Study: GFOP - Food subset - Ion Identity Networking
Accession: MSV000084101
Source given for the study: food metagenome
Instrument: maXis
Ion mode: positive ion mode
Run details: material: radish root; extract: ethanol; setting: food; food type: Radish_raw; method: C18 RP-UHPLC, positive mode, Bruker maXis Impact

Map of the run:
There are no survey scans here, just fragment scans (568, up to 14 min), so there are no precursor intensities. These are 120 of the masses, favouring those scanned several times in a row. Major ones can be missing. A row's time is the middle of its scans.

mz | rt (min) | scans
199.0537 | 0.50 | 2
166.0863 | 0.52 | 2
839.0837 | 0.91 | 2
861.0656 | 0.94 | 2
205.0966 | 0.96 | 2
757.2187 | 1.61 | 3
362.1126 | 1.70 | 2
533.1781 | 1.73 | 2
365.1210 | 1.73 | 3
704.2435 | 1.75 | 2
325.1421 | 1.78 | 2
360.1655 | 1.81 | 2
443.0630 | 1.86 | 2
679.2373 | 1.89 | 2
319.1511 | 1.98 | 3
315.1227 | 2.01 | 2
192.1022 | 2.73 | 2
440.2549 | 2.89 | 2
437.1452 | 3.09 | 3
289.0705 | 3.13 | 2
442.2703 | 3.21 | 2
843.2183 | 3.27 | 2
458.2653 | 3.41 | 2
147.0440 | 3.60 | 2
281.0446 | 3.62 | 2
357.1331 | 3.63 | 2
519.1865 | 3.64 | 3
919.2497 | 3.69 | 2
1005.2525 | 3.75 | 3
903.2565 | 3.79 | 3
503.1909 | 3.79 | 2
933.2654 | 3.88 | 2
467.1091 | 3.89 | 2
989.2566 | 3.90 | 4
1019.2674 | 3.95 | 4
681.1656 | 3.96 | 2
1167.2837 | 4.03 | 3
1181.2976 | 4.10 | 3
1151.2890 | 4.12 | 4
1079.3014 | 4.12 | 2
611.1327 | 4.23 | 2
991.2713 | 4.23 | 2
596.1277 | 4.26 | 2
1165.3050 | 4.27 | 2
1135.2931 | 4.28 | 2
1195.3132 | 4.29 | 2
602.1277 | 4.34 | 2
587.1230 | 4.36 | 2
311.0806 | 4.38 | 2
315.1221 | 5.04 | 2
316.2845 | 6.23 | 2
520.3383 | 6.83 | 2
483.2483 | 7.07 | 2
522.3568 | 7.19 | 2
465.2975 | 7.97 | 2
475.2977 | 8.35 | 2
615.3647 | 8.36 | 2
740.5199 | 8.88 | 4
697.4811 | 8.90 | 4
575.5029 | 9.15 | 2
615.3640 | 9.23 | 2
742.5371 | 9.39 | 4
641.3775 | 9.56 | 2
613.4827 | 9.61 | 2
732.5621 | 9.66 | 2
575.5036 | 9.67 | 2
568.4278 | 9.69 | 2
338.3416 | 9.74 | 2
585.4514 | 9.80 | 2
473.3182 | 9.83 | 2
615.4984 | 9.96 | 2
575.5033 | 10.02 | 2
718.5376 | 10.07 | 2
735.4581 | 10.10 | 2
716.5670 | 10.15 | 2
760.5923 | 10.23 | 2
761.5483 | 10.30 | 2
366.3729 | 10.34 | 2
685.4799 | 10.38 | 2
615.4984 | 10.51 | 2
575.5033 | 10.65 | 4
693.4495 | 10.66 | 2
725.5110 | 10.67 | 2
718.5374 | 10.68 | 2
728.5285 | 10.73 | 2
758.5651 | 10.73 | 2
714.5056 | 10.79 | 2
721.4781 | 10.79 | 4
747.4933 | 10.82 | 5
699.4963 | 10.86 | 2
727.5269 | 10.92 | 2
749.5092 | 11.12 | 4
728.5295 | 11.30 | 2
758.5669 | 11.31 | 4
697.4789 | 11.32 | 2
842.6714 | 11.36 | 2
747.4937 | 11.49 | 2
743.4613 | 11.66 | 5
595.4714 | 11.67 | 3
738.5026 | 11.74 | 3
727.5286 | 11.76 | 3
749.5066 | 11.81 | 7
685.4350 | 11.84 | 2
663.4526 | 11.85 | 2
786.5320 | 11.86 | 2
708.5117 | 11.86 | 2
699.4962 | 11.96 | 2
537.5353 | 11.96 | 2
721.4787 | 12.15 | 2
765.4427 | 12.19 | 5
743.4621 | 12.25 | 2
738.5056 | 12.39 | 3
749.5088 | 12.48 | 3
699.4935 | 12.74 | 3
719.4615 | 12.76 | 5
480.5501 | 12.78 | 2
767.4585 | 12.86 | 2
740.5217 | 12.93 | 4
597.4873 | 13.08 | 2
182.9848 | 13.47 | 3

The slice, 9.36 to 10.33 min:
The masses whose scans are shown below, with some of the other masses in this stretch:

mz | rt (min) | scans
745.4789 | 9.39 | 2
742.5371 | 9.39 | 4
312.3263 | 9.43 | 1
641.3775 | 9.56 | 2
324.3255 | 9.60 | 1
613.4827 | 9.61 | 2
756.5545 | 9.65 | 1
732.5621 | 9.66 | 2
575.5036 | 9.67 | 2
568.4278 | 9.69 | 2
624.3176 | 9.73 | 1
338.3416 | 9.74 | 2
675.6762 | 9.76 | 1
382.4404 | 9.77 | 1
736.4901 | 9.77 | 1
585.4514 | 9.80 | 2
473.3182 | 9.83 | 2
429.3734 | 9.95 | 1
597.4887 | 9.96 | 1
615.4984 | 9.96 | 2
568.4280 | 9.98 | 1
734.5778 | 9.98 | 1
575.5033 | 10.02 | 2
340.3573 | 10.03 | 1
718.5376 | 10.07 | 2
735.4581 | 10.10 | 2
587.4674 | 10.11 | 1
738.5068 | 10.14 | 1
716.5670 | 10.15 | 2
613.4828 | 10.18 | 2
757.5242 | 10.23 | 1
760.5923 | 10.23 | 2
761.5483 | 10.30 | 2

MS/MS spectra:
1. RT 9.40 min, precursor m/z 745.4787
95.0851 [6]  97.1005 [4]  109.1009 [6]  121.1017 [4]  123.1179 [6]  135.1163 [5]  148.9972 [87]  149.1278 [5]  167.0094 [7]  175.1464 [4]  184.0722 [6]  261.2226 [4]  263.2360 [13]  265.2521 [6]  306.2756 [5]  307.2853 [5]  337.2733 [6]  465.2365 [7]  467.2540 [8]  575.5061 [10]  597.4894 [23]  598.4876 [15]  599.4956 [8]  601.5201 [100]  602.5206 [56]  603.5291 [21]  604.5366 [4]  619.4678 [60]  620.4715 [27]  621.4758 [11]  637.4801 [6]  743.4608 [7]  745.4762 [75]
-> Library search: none. No formula scored well. Small ions: 149.1278 C6H17N2O2+, 135.1163 C10H15+, 109.1009 C8H13+, 95.0851 C7H11+.

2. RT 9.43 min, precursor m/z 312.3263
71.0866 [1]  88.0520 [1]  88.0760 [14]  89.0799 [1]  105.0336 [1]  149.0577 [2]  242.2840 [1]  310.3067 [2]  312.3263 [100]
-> Ion C20H42NO+, likely [M+H]+ of C20H41NO; structure open. Confidence 0.90.
Peak assignments:
88.0760 C4H10NO+
242.2840 C16H36N+
312.3263 precursor
Ranked candidates for C20H41NO [M+H]+:
N-hexadecylbutanamide, CCCCCCCCCCCCCCCCNC(=O)CCC, p=0.06
4-hexadecylmorpholine, CCCCCCCCCCCCCCCCN1CCOCC1, p=0.04
N-hexadecyl-2-methylpropanamide, CCCCCCCCCCCCCCCCNC(=O)C(C)C, p=0.04
other, p=0.86

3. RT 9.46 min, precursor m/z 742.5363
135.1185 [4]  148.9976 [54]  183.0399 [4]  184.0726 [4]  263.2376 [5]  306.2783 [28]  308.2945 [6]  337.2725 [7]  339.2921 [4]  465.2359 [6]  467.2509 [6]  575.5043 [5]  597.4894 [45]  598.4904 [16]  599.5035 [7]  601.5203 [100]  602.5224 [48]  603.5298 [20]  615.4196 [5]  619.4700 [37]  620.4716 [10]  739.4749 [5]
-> Level 3: PE 36:3 | C41H76NO8P | [M+H]+.
Peak assignments:
263.2376 C18H31O+
306.2783 C20H36NO+
308.2945 C20H38NO+
337.2725 C21H37O3+
575.5043 C37H67O4+
597.4894 C39H65O4+
599.5035 C39H67O4+
601.5203 C39H69O4+
619.4700 C34H68O7P+

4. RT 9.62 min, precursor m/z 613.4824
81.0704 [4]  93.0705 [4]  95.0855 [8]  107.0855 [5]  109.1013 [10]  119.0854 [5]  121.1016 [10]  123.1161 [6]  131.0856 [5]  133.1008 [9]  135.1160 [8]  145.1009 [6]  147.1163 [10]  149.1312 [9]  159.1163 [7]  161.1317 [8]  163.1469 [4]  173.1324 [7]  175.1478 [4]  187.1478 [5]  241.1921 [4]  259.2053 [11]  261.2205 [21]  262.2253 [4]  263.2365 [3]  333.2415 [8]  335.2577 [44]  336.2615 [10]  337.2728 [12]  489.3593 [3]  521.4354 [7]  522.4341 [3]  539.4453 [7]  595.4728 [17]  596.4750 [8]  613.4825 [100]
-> Composition C39H65O5+; not identified further. Confidence 1.00. Likely class: Glycerolipids.
Peak assignments:
81.0704 C6H9+
93.0705 C7H9+
95.0855 C7H11+
107.0855 C8H11+
109.1013 C8H13+
119.0854 C9H11+
121.1016 C9H13+
123.1161 C9H15+
131.0856 C10H11+
133.1008 C10H13+
135.1160 C10H15+
145.1009 C11H13+
147.1163 C11H15+
159.1163 C12H15+
161.1317 C12H17+
173.1324 C13H17+
175.1478 C13H19+
187.1478 C14H19+
259.2053 C18H27O+
261.2205 C18H29O+
263.2365 C18H31O+
333.2415 C21H33O3+
335.2577 C21H35O3+
337.2728 C21H37O3+
489.3593 C30H49O5+
521.4354 C36H57O2+
539.4453 C36H59O3+
595.4728 C39H63O4+
613.4825 precursor

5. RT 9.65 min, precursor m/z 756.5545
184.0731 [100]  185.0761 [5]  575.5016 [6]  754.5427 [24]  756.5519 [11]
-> phosphatidylcholine; PC 34:3; C42H78NO8P; [M+H]+.
Peak assignments:
184.0731 C5H15NO4P+
575.5016 C37H67O4+
756.5519 precursor

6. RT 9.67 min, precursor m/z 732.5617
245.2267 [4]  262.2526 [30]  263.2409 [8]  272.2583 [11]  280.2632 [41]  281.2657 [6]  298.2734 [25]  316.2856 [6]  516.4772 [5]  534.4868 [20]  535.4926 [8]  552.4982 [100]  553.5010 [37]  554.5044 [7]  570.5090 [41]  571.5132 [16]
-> Ion C40H78NO10+, likely [M+H]+ of C40H77NO10; structure open. Confidence 0.99. Likely class: Sphingolipids.
Peak assignments:
245.2267 C18H29+
262.2526 C18H32N+
272.2583 C16H34NO2+
280.2632 C18H34NO+
298.2734 C18H36NO2+
316.2856 C18H38NO3+
534.4868 C34H64NO3+
552.4982 C34H66NO4+
570.5090 C34H68NO5+

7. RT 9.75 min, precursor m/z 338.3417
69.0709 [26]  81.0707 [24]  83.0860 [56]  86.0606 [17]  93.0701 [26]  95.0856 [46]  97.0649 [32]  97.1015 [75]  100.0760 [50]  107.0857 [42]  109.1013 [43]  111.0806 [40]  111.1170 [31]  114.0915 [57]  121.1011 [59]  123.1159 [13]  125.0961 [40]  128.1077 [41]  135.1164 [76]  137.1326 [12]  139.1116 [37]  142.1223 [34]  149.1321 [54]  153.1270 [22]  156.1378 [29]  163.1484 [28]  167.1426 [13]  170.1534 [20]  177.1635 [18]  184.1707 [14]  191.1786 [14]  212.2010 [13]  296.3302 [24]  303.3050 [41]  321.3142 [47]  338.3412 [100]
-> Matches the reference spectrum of FA 22:1 amide: C22H43NO, ion [M+H]+. Compound class: fatty acid amide.
Peak assignments:
81.0707 C6H9+
83.0860 C6H11+
86.0606 C4H8NO+
93.0701 C7H9+
95.0856 C7H11+
97.0649 C6H9O+
97.1015 C7H13+
100.0760 C5H10NO+
107.0857 C8H11+
109.1013 C8H13+
111.0806 C7H11O+
111.1170 C8H15+
114.0915 C6H12NO+
121.1011 C9H13+
123.1159 C9H15+
125.0961 C8H13O+
128.1077 C7H14NO+
135.1164 C10H15+
137.1326 C10H17+
139.1116 C9H15O+
142.1223 C8H16NO+
149.1321 C11H17+
153.1270 C10H17O+
156.1378 C9H18NO+
163.1484 C12H19+
167.1426 C11H19O+
170.1534 C10H20NO+
177.1635 C13H21+
212.2010 C13H26NO+
303.3050 C22H39+
321.3142 C22H41O+
338.3412 precursor

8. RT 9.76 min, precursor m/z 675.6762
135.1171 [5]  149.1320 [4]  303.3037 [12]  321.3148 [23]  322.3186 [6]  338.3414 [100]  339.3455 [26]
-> Comes out with scan 7, and the two masses fit one molecule, C22H43NO, as [M+H]+ there and [2M+H]+ here. The ion is then C44H87N2O2+.
Peak assignments:
135.1171 C10H15+
149.1320 C11H17+
303.3037 C22H39+
321.3148 C22H41O+
338.3414 C22H44NO+

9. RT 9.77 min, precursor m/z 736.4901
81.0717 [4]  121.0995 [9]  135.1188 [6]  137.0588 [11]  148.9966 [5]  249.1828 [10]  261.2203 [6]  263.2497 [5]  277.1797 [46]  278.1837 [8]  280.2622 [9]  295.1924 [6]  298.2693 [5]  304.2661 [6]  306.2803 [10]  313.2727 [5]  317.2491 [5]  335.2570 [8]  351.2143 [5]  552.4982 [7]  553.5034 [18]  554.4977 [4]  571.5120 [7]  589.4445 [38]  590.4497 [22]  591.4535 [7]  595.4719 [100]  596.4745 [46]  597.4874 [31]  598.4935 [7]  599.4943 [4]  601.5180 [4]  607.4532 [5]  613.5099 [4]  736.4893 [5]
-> Lipid: PE 36:6 (C41H70NO8P, [M+H]+).
Peak assignments:
137.0588 C8H9O2+
261.2203 C18H29O+
277.1797 C17H25O3+
280.2622 C18H34NO+
306.2803 C20H36NO+
313.2727 C19H37O3+
335.2570 C21H35O3+
552.4982 C34H66NO4+
595.4719 C39H63O4+
597.4874 C39H65O4+
601.5180 C39H69O4+
736.4893 precursor

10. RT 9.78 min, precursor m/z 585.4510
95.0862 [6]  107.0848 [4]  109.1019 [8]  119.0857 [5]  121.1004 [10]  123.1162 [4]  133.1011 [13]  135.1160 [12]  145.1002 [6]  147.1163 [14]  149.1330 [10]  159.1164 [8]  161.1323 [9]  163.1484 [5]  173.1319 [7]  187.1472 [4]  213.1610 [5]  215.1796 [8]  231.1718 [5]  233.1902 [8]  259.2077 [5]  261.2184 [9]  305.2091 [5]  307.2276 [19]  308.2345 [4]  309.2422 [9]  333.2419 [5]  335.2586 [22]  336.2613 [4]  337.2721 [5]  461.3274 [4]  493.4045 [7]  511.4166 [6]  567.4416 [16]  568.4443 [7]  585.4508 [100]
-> Composition C37H61O5+; not identified further. Confidence 1.00. Likely class: Glycerolipids.
Peak assignments:
95.0862 C7H11+
107.0848 C8H11+
109.1019 C8H13+
119.0857 C9H11+
121.1004 C9H13+
123.1162 C9H15+
133.1011 C10H13+
135.1160 C10H15+
145.1002 C11H13+
147.1163 C11H15+
149.1330 C11H17+
159.1164 C12H15+
161.1323 C12H17+
163.1484 C12H19+
173.1319 C13H17+
187.1472 C14H19+
215.1796 C16H23+
233.1902 C16H25O+
307.2276 C19H31O3+
308.2345 C19H32O3+•
309.2422 C19H33O3+
333.2419 C21H33O3+
335.2586 C21H35O3+
337.2721 C21H37O3+
461.3274 C28H45O5+
493.4045 C34H53O2+
511.4166 C34H55O3+
567.4416 C37H59O4+
585.4508 precursor

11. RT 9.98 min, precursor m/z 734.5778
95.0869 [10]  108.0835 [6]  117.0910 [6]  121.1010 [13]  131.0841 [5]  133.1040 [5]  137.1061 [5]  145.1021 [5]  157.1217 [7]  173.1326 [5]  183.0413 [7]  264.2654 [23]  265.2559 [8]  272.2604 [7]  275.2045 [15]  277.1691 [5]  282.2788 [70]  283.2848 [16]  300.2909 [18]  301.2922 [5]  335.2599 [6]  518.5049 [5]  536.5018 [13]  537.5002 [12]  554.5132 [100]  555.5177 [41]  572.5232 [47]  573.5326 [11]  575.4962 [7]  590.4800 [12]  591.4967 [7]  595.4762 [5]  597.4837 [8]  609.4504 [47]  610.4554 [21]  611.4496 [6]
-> Ion C40H80NO10+, likely [M+H]+ of C40H79NO10; structure open. Confidence 0.98. Likely class: Sphingolipids.
Peak assignments:
117.0910 C6H13O2+
121.1010 C9H13+
145.1021 C11H13+
157.1217 C9H17O2+
173.1326 C13H17+
282.2788 C18H36NO+
300.2909 C18H38NO2+
536.5018 C34H66NO3+
537.5002 C38H65O+
554.5132 C34H68NO4+
572.5232 C34H70NO5+
591.4967 C37H67O5+
595.4762 C32H67O9+

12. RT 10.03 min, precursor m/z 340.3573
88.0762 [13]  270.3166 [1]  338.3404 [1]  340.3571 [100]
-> Ion C22H46NO+, likely [M+H]+ of C22H45NO; structure open. Confidence 0.98.
Peak assignments:
88.0762 C4H10NO+
270.3166 C18H40N+
340.3571 precursor
Ranked candidates for C22H45NO [M+H]+:
N-octadecylbutanamide, CCCCCCCCCCCCCCCCCCNC(=O)CCC, p=0.11
4-octadecylmorpholine, CCCCCCCCCCCCCCCCCCN1CCOCC1, p=0.06
2-methyl-N-octadecylpropanamide, CCCCCCCCCCCCCCCCCCNC(=O)C(C)C, p=0.03
other, p=0.80

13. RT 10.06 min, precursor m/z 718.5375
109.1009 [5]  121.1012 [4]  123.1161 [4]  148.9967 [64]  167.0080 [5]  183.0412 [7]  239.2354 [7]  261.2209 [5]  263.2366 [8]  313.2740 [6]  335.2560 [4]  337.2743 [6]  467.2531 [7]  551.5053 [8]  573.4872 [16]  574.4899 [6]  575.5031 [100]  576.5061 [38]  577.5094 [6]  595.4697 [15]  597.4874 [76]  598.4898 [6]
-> Composition C39H77NO8P+; not identified further. Confidence 0.93. Likely class: Glycerophospholipids.
Peak assignments:
109.1009 C8H13+
121.1012 C9H13+
123.1161 C9H15+
183.0412 C5H12O5P+
261.2209 C18H29O+
263.2366 C18H31O+
313.2740 C19H37O3+
337.2743 C21H37O3+
573.4872 C37H65O4+
575.5031 C37H67O4+
595.4697 C32H68O7P+

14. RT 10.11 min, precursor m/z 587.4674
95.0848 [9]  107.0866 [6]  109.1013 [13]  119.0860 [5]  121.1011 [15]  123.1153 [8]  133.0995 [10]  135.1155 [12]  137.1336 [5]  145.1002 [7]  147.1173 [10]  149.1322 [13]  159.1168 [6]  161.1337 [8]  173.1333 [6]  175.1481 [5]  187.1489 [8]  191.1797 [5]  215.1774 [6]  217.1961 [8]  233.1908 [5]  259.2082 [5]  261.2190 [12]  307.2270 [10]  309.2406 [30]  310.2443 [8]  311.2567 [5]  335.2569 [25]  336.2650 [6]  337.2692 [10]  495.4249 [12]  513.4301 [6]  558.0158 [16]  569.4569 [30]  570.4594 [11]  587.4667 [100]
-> Tentative composition C37H63O5+.
Peak assignments:
95.0848 C7H11+
109.1013 C8H13+
119.0860 C9H11+
121.1011 C9H13+
145.1002 C11H13+
147.1173 C11H15+
149.1322 C11H17+
159.1168 C12H15+
173.1333 C13H17+
175.1481 C13H19+
187.1489 C14H19+
191.1797 C14H23+
217.1961 C16H25+
233.1908 C16H25O+
307.2270 C19H31O3+
309.2406 C19H33O3+
311.2567 C19H35O3+
335.2569 C21H35O3+
336.2650 C21H36O3+•
513.4301 C34H57O3+
569.4569 C37H61O4+
587.4667 precursor

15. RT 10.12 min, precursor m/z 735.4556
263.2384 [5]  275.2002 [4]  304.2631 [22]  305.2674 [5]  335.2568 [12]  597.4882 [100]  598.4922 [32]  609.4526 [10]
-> Tentative composition C39H69NaO9P+. Another ion of the same compound would help confirm this. Confidence 0.56.
Peak assignments:
275.2002 C18H27O2+
597.4882 C37H66NaO4+

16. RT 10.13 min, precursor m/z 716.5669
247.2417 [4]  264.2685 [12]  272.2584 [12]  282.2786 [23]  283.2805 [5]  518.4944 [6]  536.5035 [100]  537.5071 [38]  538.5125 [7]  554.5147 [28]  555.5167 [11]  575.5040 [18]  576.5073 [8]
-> Ion C40H78NO9+, likely [M+H]+ of C40H77NO9; structure open. Confidence 0.98. Likely class: Sphingolipids.
Peak assignments:
247.2417 C18H31+
264.2685 C18H34N+
272.2584 C16H34NO2+
282.2786 C18H36NO+
518.4944 C34H64NO2+
536.5035 C34H66NO3+
554.5147 C34H68NO4+
575.5040 C37H67O4+

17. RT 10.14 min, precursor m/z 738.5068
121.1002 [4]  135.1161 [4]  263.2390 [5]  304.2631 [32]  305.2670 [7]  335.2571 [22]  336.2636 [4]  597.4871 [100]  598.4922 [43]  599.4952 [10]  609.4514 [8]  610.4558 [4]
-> [M+H]+ of PE 36:5, C41H72NO8P (rule-based lipid annotation).
Peak assignments:
121.1002 C9H13+
135.1161 C10H15+
304.2631 C20H34NO+
335.2571 C21H35O3+
597.4871 C39H65O4+

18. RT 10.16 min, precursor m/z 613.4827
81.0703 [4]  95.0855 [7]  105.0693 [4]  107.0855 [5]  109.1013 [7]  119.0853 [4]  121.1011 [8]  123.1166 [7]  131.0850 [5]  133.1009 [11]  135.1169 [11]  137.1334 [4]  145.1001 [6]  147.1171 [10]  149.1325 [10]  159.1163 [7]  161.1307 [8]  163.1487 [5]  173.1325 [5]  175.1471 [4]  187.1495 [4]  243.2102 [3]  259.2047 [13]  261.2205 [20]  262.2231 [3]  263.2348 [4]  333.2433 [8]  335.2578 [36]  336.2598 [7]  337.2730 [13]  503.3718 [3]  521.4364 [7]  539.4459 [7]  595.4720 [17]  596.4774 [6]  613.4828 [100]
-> Composition C39H65O5+; not identified further. Confidence 1.00. Likely class: Glycerolipids.
Peak assignments:
81.0703 C6H9+
95.0855 C7H11+
105.0693 C8H9+
107.0855 C8H11+
109.1013 C8H13+
119.0853 C9H11+
121.1011 C9H13+
123.1166 C9H15+
131.0850 C10H11+
133.1009 C10H13+
135.1169 C10H15+
137.1334 C10H17+
147.1171 C11H15+
149.1325 C11H17+
159.1163 C12H15+
163.1487 C12H19+
173.1325 C13H17+
175.1471 C13H19+
243.2102 C18H27+
259.2047 C18H27O+
261.2205 C18H29O+
333.2433 C21H33O3+
335.2578 C21H35O3+
337.2730 C21H37O3+
503.3718 C31H51O5+
521.4364 C36H57O2+
539.4459 C36H59O3+
595.4720 C39H63O4+
613.4828 precursor

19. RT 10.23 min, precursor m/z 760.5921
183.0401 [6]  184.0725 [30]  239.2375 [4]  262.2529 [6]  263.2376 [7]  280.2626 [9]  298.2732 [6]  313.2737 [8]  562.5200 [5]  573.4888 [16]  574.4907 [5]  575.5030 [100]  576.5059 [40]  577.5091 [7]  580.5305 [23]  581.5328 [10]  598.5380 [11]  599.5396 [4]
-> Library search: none. No formula scored well. Neutral losses: C6H10O5 to 598.5380, C6H12O6 to 580.5305.

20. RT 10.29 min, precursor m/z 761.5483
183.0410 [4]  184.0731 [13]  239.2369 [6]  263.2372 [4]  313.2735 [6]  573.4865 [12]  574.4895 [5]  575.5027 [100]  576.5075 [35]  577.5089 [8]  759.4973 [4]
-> Tentative composition C45H78O7P+. Another ion of the same compound would help confirm this. Confidence 0.59.
Peak assignments:
183.0410 C5H12O5P+
239.2369 C16H31O+
263.2372 C18H31O+
313.2735 C19H37O3+
573.4865 C37H65O4+
575.5027 C37H67O4+

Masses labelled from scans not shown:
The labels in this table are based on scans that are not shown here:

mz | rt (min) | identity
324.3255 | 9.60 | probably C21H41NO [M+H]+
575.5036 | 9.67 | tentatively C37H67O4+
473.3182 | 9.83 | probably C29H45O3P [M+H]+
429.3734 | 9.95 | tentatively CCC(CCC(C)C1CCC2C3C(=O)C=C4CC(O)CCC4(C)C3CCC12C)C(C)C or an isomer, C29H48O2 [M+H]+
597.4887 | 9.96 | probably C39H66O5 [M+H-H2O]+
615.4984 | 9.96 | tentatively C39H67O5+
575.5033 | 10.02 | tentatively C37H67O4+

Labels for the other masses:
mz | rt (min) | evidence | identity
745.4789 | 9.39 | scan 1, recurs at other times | unknown (perhaps background, or a peak's tail)
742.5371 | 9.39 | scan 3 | PE 36:3, C41H76NO8P [M+H]+
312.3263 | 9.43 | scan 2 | probably C20H41NO [M+H]+
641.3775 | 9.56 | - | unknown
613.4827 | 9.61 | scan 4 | C39H65O5+
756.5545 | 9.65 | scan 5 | PC 34:3, C42H78NO8P [M+H]+
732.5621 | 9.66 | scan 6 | probably C40H77NO10 [M+H]+
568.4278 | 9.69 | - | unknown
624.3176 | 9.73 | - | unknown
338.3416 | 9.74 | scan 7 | putatively FA 22:1 amide, C22H43NO [M+H]+, usually a lab contaminant
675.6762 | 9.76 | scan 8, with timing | probably [2M+H]+ of the molecule that gives 338.3416 (putatively FA 22:1 amide), usually a lab contaminant
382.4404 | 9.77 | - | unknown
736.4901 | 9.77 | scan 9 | PE 36:6, C41H70NO8P [M+H]+
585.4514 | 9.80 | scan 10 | C37H61O5+
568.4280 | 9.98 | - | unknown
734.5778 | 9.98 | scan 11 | probably C40H79NO10 [M+H]+
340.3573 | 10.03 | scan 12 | probably C22H45NO [M+H]+
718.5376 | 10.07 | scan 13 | C39H77NO8P+
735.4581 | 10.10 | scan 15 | tentatively C39H69NaO9P+
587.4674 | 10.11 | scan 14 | tentatively C37H63O5+
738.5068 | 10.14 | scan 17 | PE 36:5, C41H72NO8P [M+H]+
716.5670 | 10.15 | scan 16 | probably C40H77NO9 [M+H]+
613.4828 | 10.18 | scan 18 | C39H65O5+
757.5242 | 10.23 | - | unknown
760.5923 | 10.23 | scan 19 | unknown
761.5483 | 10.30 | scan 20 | tentatively C45H78O7P+

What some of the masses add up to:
- At 9.74 min, 2 masses probably come from one molecule, putatively FA 22:1 amide (C22H43NO), usually a lab contaminant: 338.3416 [M+H]+ and 675.6762 [2M+H]+.